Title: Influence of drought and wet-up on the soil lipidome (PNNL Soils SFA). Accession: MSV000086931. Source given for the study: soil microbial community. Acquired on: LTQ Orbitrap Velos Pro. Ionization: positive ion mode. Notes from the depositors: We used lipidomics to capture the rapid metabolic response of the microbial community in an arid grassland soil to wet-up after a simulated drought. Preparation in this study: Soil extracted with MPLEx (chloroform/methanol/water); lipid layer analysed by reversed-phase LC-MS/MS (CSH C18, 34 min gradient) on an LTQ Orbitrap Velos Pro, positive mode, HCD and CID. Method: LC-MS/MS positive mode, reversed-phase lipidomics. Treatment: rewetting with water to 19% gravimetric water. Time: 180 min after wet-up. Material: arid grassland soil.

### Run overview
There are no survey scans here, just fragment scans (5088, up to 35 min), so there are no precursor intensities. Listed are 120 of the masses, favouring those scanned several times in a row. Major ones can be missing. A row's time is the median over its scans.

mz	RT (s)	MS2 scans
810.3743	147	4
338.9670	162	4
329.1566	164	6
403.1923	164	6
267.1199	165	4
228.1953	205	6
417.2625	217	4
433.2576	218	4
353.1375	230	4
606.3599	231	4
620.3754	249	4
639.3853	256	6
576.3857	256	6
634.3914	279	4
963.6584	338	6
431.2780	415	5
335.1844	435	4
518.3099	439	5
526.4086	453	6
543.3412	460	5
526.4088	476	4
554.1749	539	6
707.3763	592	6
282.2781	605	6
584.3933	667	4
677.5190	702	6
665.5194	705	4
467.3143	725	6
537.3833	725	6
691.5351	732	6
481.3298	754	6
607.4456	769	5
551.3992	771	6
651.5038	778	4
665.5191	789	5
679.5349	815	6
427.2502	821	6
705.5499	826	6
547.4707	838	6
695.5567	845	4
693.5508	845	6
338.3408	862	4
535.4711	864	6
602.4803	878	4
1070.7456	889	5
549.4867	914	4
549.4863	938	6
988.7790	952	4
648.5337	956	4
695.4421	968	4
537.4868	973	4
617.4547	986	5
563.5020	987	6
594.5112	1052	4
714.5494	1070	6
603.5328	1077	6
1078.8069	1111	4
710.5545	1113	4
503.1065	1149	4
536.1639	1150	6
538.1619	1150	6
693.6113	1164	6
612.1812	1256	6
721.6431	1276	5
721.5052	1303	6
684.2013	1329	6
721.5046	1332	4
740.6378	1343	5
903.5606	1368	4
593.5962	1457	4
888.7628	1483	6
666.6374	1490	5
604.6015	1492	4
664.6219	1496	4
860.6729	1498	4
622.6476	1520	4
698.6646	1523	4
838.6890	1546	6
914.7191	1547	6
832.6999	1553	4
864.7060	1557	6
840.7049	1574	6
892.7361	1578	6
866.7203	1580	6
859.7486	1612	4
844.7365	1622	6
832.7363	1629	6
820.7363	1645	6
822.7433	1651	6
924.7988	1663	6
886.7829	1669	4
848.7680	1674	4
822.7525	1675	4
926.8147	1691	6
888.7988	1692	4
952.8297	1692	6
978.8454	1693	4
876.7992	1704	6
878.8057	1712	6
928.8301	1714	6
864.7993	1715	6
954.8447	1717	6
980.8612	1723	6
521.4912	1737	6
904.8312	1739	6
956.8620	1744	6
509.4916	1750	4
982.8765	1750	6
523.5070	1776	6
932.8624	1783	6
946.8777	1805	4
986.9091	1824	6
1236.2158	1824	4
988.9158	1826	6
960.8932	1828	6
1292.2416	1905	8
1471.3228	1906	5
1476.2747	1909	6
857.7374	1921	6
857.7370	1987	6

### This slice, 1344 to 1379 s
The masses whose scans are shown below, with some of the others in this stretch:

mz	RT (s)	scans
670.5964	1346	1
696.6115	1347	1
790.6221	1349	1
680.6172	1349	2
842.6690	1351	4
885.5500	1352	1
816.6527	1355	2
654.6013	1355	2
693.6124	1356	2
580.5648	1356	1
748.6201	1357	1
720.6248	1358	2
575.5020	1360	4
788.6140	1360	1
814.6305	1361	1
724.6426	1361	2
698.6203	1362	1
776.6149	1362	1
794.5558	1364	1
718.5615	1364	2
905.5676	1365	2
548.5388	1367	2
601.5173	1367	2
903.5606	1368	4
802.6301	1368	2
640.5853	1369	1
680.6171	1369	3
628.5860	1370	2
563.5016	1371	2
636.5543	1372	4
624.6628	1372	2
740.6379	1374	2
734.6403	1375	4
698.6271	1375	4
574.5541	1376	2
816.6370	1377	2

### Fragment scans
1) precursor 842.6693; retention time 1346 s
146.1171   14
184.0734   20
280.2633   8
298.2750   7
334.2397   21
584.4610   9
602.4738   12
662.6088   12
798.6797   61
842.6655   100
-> Losses from the precursor: CO2 to 798.6797, C6H12O6 to 662.6088. Fragments with one fitting formula: 146.1171 C7H16NO2+.

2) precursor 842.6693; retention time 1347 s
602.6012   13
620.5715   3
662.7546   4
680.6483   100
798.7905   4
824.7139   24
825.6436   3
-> Tentative composition C48H92NO10+. This scan alone may not settle the call.

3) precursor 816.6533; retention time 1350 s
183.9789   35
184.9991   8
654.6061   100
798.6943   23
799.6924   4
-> Tentative composition C46H90NO10+. This scan alone may not settle the call.

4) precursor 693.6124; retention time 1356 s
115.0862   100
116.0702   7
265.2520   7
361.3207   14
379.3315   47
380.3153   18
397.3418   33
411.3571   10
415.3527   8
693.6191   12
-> C42H81N2O5+; most likely C42H80N2O5 as [M+H]+. No structure assigned. Likely class: Carboxylic acids and derivatives.
Peaks:
- 115.0862 C5H11N2O+
- 116.0702 C5H10NO2+
- 265.2520 C18H33O+
- 361.3207 C23H41N2O+
- 379.3315 C23H43N2O2+
- 380.3153 C23H42NO3+
- 397.3418 C23H45N2O3+
- 411.3571 C24H47N2O3+
- 415.3527 C23H47N2O4+
- 693.6191 C42H81N2O5+ precursor
Structure candidates for C42H80N2O5 [M+H]+, most likely first:
- CCCCCCCCCCCCCCCC(CC(=O)NC(CCCN)C(=O)O)OC(=O)CCCCCCCCCC1CC1CCCCCC 0.24
- CCCCCCCCCC=CCCCCCCCC(=O)OC(CCCCCCCCC)CCCCCCCC(=O)NC(CCCN)C(=O)O 0.03
- CCCCCCCCC=CCCCCCCCCC(=O)OC(CCCCCCCCCCCCCCC)CC(=O)NC(CCCN)C(=O)O (in silico) 0.03
- not listed 0.70

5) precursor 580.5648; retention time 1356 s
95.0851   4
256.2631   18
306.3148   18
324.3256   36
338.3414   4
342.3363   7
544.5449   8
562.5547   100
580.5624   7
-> A weak lead: Cer 37:1;O2, C37H73NO3, [M+H]+.
Peaks:
- 95.0851 C7H11+
- 256.2631 C16H34NO+
- 306.3148 C21H40N+
- 324.3256 C21H42NO+
- 338.3414 C22H44NO+
- 342.3363 C21H44NO2+
- 544.5449 C37H70NO+
- 562.5547 C37H72NO2+
- 580.5624 C37H74NO3+ precursor

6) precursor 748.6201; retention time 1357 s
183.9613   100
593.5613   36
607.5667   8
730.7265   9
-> Tentative composition C42H87NO7P+. This scan alone may not settle the call. Much of the strong signal is not assigned to this ion.

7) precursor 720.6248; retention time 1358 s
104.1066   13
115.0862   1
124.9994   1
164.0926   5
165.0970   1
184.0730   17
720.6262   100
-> A weak lead: LPC O-33:0, C41H86NO6P, [M+H]+.
Peaks:
- 104.1066 C5H14NO+
- 184.0730 C5H15NO4P+
- 720.6262 C41H87NO6P+ precursor

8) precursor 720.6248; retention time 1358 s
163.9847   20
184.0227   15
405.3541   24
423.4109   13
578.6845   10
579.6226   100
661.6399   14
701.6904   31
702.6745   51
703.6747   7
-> Tentative composition C41H87NO6P+. This scan alone may not settle the call.

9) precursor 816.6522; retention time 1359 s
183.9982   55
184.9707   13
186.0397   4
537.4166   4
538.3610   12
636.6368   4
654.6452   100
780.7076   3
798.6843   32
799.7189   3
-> Tentative composition C46H90NO10+. This scan alone may not settle the call.

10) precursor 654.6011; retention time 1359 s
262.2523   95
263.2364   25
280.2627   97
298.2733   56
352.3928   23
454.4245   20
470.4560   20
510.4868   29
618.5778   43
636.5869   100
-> The ion is C40H80NO5+. Likely class: Sphingolipids.
Peaks:
- 262.2523 C18H32N+
- 263.2364 C18H31O+
- 280.2627 C18H34NO+
- 298.2733 C18H36NO2+
- 352.3928 C24H50N+
- 454.4245 C28H56NO3+
- 470.4560 C29H60NO3+
- 510.4868 C32H64NO3+

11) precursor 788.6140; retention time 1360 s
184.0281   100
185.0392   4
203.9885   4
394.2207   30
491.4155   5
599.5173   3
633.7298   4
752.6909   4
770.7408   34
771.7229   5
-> Tentative composition C44H87NO8P+.
Peaks:
- 184.0281 C8H9O3P+•

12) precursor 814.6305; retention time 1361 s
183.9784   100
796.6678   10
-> C46H89NO8P+; most likely C46H88NO8P as [M+H]+. No structure assigned. Likely class: Glycerophospholipids. This scan alone may not settle the call.

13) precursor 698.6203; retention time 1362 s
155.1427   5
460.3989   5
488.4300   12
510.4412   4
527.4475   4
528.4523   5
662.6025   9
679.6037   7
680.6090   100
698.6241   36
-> Reads as inorganic or metal-containing ion. This scan alone may not settle the call.

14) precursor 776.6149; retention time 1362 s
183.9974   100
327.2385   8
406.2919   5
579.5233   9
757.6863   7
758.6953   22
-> Tentative composition C43H87NO8P+. This scan alone may not settle the call. Much of the strong signal is not assigned to this ion.

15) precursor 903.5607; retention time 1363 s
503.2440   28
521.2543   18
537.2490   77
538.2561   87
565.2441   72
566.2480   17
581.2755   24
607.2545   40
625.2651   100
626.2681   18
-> [M+H]+ of C55H74N4O7; a weak lead is C=Cc1c(C)c2cc3nc(c4c5nc(cc6[nH]c(cc1[nH]2)c(C)c6CC)C(C)=C5C(=O)OC4(O)C(=O)OC)C(CCC(=O)OCC=C(C)CCCC(C)CCCC(C)CCCC(C)C)C3C or something close to it. Likely class: Tetrapyrroles and derivatives.
Peaks:
- 503.2440 C32H31N4O2+
- 521.2543 C32H33N4O3+
- 537.2490 C32H33N4O4+
- 565.2441 C33H33N4O5+
- 581.2755 C34H37N4O5+
- 607.2545 C35H35N4O6+
- 625.2651 C35H37N4O7+

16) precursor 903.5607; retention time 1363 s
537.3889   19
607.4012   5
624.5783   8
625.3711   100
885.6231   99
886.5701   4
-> [M+H]+ of C55H74N4O7; a weak lead is C=Cc1c(C)c2cc3nc(c4c5nc(cc6[nH]c(cc1[nH]2)c(C)c6CC)C(C)=C5C(=O)OC4(O)C(=O)OC)C(CCC(=O)OCC=C(C)CCCC(C)CCCC(C)CCCC(C)C)C3C or something close to it. This scan alone may not settle the call.
Peaks:
- 537.3889 C30H53N2O6+

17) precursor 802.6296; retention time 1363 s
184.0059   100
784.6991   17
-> Tentative composition C45H89NO8P+. This scan alone may not settle the call.

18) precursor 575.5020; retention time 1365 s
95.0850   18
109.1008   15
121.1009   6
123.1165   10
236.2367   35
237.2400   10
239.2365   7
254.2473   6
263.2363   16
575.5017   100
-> The ion is C37H67O4+. Likely class: Glycerolipids.
Peaks:
- 95.0850 C7H11+
- 109.1008 C8H13+
- 121.1009 C9H13+
- 123.1165 C9H15+
- 239.2365 C16H31O+
- 263.2363 C18H31O+
- 575.5017 C37H67O4+ precursor

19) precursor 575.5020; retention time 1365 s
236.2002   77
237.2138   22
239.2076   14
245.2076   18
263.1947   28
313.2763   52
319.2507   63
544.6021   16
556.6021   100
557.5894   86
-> The ion is C37H67O4+. This scan alone may not settle the call. Much of the strong signal is not assigned to this ion.

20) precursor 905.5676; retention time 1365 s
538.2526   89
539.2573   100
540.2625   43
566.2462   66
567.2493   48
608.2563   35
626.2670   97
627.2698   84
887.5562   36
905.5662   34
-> [M+H]+ of C55H74N4O7; a weak lead is C=Cc1c(C)c2cc3nc(c4c5nc(cc6[nH]c(cc1[nH]2)c(C)c6CC)C(C)=C5C(=O)OC4(O)C(=O)OC)C(CCC(=O)OCC=C(C)CCCC(C)CCCC(C)CCCC(C)C)C3C or something close to it. The selected precursor is its M+2 isotope peak.

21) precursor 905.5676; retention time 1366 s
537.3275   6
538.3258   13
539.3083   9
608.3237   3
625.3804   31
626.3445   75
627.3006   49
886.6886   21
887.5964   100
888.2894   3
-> Tentative composition C55H75N4O7+. The selected precursor is its M+2 isotope peak.

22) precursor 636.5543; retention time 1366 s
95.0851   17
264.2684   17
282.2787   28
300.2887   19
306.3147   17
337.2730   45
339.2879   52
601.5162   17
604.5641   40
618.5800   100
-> The ion is C39H74NO5+. Likely class: Glycerolipids.
Peaks:
- 95.0851 C7H11+
- 264.2684 C18H34N+
- 282.2787 C18H36NO+
- 300.2887 C18H38NO2+
- 306.3147 C21H40N+
- 337.2730 C21H37O3+
- 339.2879 C21H39O3+
- 601.5162 C39H69O4+

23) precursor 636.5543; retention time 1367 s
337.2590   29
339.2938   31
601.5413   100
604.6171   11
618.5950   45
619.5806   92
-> Tentative composition C39H74NO5+.

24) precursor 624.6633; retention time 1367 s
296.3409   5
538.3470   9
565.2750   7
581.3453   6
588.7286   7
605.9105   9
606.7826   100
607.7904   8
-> Reads as inorganic or metal-containing ion. This scan alone may not settle the call.

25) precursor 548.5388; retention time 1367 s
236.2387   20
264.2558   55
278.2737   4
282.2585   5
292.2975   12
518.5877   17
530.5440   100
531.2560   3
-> Tentative composition C36H70NO2+. This scan alone may not settle the call. Much of the strong signal is not assigned to this ion.

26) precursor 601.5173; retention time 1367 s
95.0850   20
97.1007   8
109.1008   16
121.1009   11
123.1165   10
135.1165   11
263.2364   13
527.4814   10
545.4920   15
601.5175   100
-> Tentative composition C39H69O4+.
Peaks:
- 95.0850 C7H11+
- 97.1007 C7H13+
- 109.1008 C8H13+
- 121.1009 C9H13+
- 123.1165 C9H15+
- 135.1165 C10H15+
- 263.2364 C18H31O+
- 527.4814 C36H63O2+
- 545.4920 C36H65O3+
- 601.5175 C39H69O4+ precursor

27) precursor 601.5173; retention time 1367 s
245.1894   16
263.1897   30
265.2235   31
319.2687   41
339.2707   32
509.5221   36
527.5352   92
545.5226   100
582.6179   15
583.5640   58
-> Tentative composition C39H69O4+. This scan alone may not settle the call. Much of the strong signal is not assigned to this ion.

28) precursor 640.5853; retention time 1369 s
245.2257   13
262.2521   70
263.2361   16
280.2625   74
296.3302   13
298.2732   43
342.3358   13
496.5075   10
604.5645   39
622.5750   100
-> A weak lead: Cer 39:1;O4, C39H77NO5, [M+H]+.
Peaks:
- 245.2257 C18H29+
- 262.2521 C18H32N+
- 263.2361 C18H31O+
- 280.2625 C18H34NO+
- 296.3302 C20H42N+
- 298.2732 C18H36NO2+
- 342.3358 C21H44NO2+
- 496.5075 C32H66NO2+
- 604.5645 C39H74NO3+
- 622.5750 C39H76NO4+

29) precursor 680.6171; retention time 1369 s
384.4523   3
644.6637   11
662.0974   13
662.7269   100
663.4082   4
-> The ion is C42H82NO5+. This scan alone may not settle the call. Much of the strong signal is not assigned to this ion.

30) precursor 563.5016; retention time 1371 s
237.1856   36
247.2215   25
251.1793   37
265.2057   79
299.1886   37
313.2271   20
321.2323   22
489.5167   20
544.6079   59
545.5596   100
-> Tentative composition C36H67O4+.

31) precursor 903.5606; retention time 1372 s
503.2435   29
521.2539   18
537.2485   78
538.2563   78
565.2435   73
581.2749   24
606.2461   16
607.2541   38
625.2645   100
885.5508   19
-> [M+H]+ of C55H74N4O7; a weak lead is C=Cc1c(C)c2cc3nc(c4c5nc(cc6[nH]c(cc1[nH]2)c(C)c6CC)C(C)=C5C(=O)OC4(O)C(=O)OC)C(CCC(=O)OCC=C(C)CCCC(C)CCCC(C)CCCC(C)C)C3C or something close to it. Likely class: Tetrapyrroles and derivatives.
Peaks:
- 537.2485 C32H33N4O4+
- 538.2563 C34H36NO5+
- 565.2435 C33H33N4O5+
- 581.2749 C34H37N4O5+
- 606.2461 C37H36NO7+
- 607.2541 C35H35N4O6+
- 625.2645 C35H37N4O7+
- 885.5508 C55H73N4O6+

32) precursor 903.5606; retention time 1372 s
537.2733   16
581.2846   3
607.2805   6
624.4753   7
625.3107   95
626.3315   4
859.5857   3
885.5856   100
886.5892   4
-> Tentative composition C55H75N4O7+. This scan alone may not settle the call.
Peaks:
- 537.2733 C34H37N2O4+
- 607.2805 C37H39N2O6+
- 624.4753 C43H62NO2+
- 625.3107 C37H43N3O6+•

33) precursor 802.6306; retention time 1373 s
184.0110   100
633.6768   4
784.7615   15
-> Tentative composition C45H89NO8P+. This scan alone may not settle the call. Much of the strong signal is not assigned to this ion.

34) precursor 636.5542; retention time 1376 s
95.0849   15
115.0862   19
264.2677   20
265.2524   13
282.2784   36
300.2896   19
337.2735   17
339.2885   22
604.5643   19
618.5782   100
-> The ion is C39H74NO5+. Likely class: Glycerolipids.
Peaks:
- 95.0849 C7H11+
- 264.2677 C18H34N+
- 265.2524 C18H33O+
- 282.2784 C18H36NO+
- 300.2896 C18H38NO2+
- 337.2735 C21H37O3+
- 339.2885 C21H39O3+

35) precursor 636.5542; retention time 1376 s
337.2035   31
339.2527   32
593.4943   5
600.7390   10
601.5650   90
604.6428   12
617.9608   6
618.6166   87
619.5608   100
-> Tentative composition C39H74NO5+. Much of the strong signal is not assigned to this ion.

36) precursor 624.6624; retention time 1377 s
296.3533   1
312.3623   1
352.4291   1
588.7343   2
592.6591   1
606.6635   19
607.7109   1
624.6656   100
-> Reads as inorganic or metal-containing ion.

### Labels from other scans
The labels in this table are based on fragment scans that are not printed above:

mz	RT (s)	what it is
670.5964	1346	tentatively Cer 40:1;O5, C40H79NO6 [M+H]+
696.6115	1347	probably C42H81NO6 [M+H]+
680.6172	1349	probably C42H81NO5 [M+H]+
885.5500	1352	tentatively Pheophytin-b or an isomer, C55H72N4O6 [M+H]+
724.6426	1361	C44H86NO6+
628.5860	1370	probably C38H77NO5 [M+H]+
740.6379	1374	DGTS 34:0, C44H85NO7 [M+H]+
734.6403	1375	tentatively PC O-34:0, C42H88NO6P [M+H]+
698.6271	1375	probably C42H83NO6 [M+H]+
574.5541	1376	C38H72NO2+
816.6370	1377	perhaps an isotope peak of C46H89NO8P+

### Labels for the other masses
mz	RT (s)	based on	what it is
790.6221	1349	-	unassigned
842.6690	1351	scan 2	tentatively C48H92NO10+
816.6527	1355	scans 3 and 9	tentatively C46H90NO10+
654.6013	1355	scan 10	C40H80NO5+
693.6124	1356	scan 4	probably C42H80N2O5 [M+H]+
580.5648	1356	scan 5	tentatively Cer 37:1;O2, C37H73NO3 [M+H]+
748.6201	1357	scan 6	tentatively C42H87NO7P+ (the spectrum may be mixed)
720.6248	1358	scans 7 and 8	tentatively LPC O-33:0, C41H86NO6P [M+H]+
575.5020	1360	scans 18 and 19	C37H67O4+
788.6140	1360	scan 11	tentatively C44H87NO8P+
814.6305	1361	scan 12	probably C46H88NO8P [M+H]+
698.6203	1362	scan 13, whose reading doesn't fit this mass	unassigned
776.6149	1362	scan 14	tentatively C43H87NO8P+ (the spectrum may be mixed)
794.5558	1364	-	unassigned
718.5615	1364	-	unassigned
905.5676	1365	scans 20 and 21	perhaps an isotope peak of C55H75N4O7+
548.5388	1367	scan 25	tentatively C36H70NO2+ (the spectrum may be mixed)
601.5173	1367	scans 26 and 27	tentatively C39H69O4+
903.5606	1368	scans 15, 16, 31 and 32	tentatively C=Cc1c(C)c2cc3nc(c4c5nc(cc6[nH]c(cc1[nH]2)c(C)c6CC)C(C)=C5C(=O)OC4(O)C(=O)OC)C(CCC(=O)OCC=C(C)CCCC(C)CCCC(C)CCCC(C)C)C3C or an isomer, C55H74N4O7 [M+H]+
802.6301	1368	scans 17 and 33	tentatively C45H89NO8P+
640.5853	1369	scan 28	tentatively Cer 39:1;O4, C39H77NO5 [M+H]+
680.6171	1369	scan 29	probably C42H82NO5+ (the spectrum may be mixed)
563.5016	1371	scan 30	tentatively C36H67O4+
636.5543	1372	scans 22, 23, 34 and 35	C39H74NO5+
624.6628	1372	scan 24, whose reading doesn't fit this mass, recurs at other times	unassigned (perhaps background, or a peak's tail)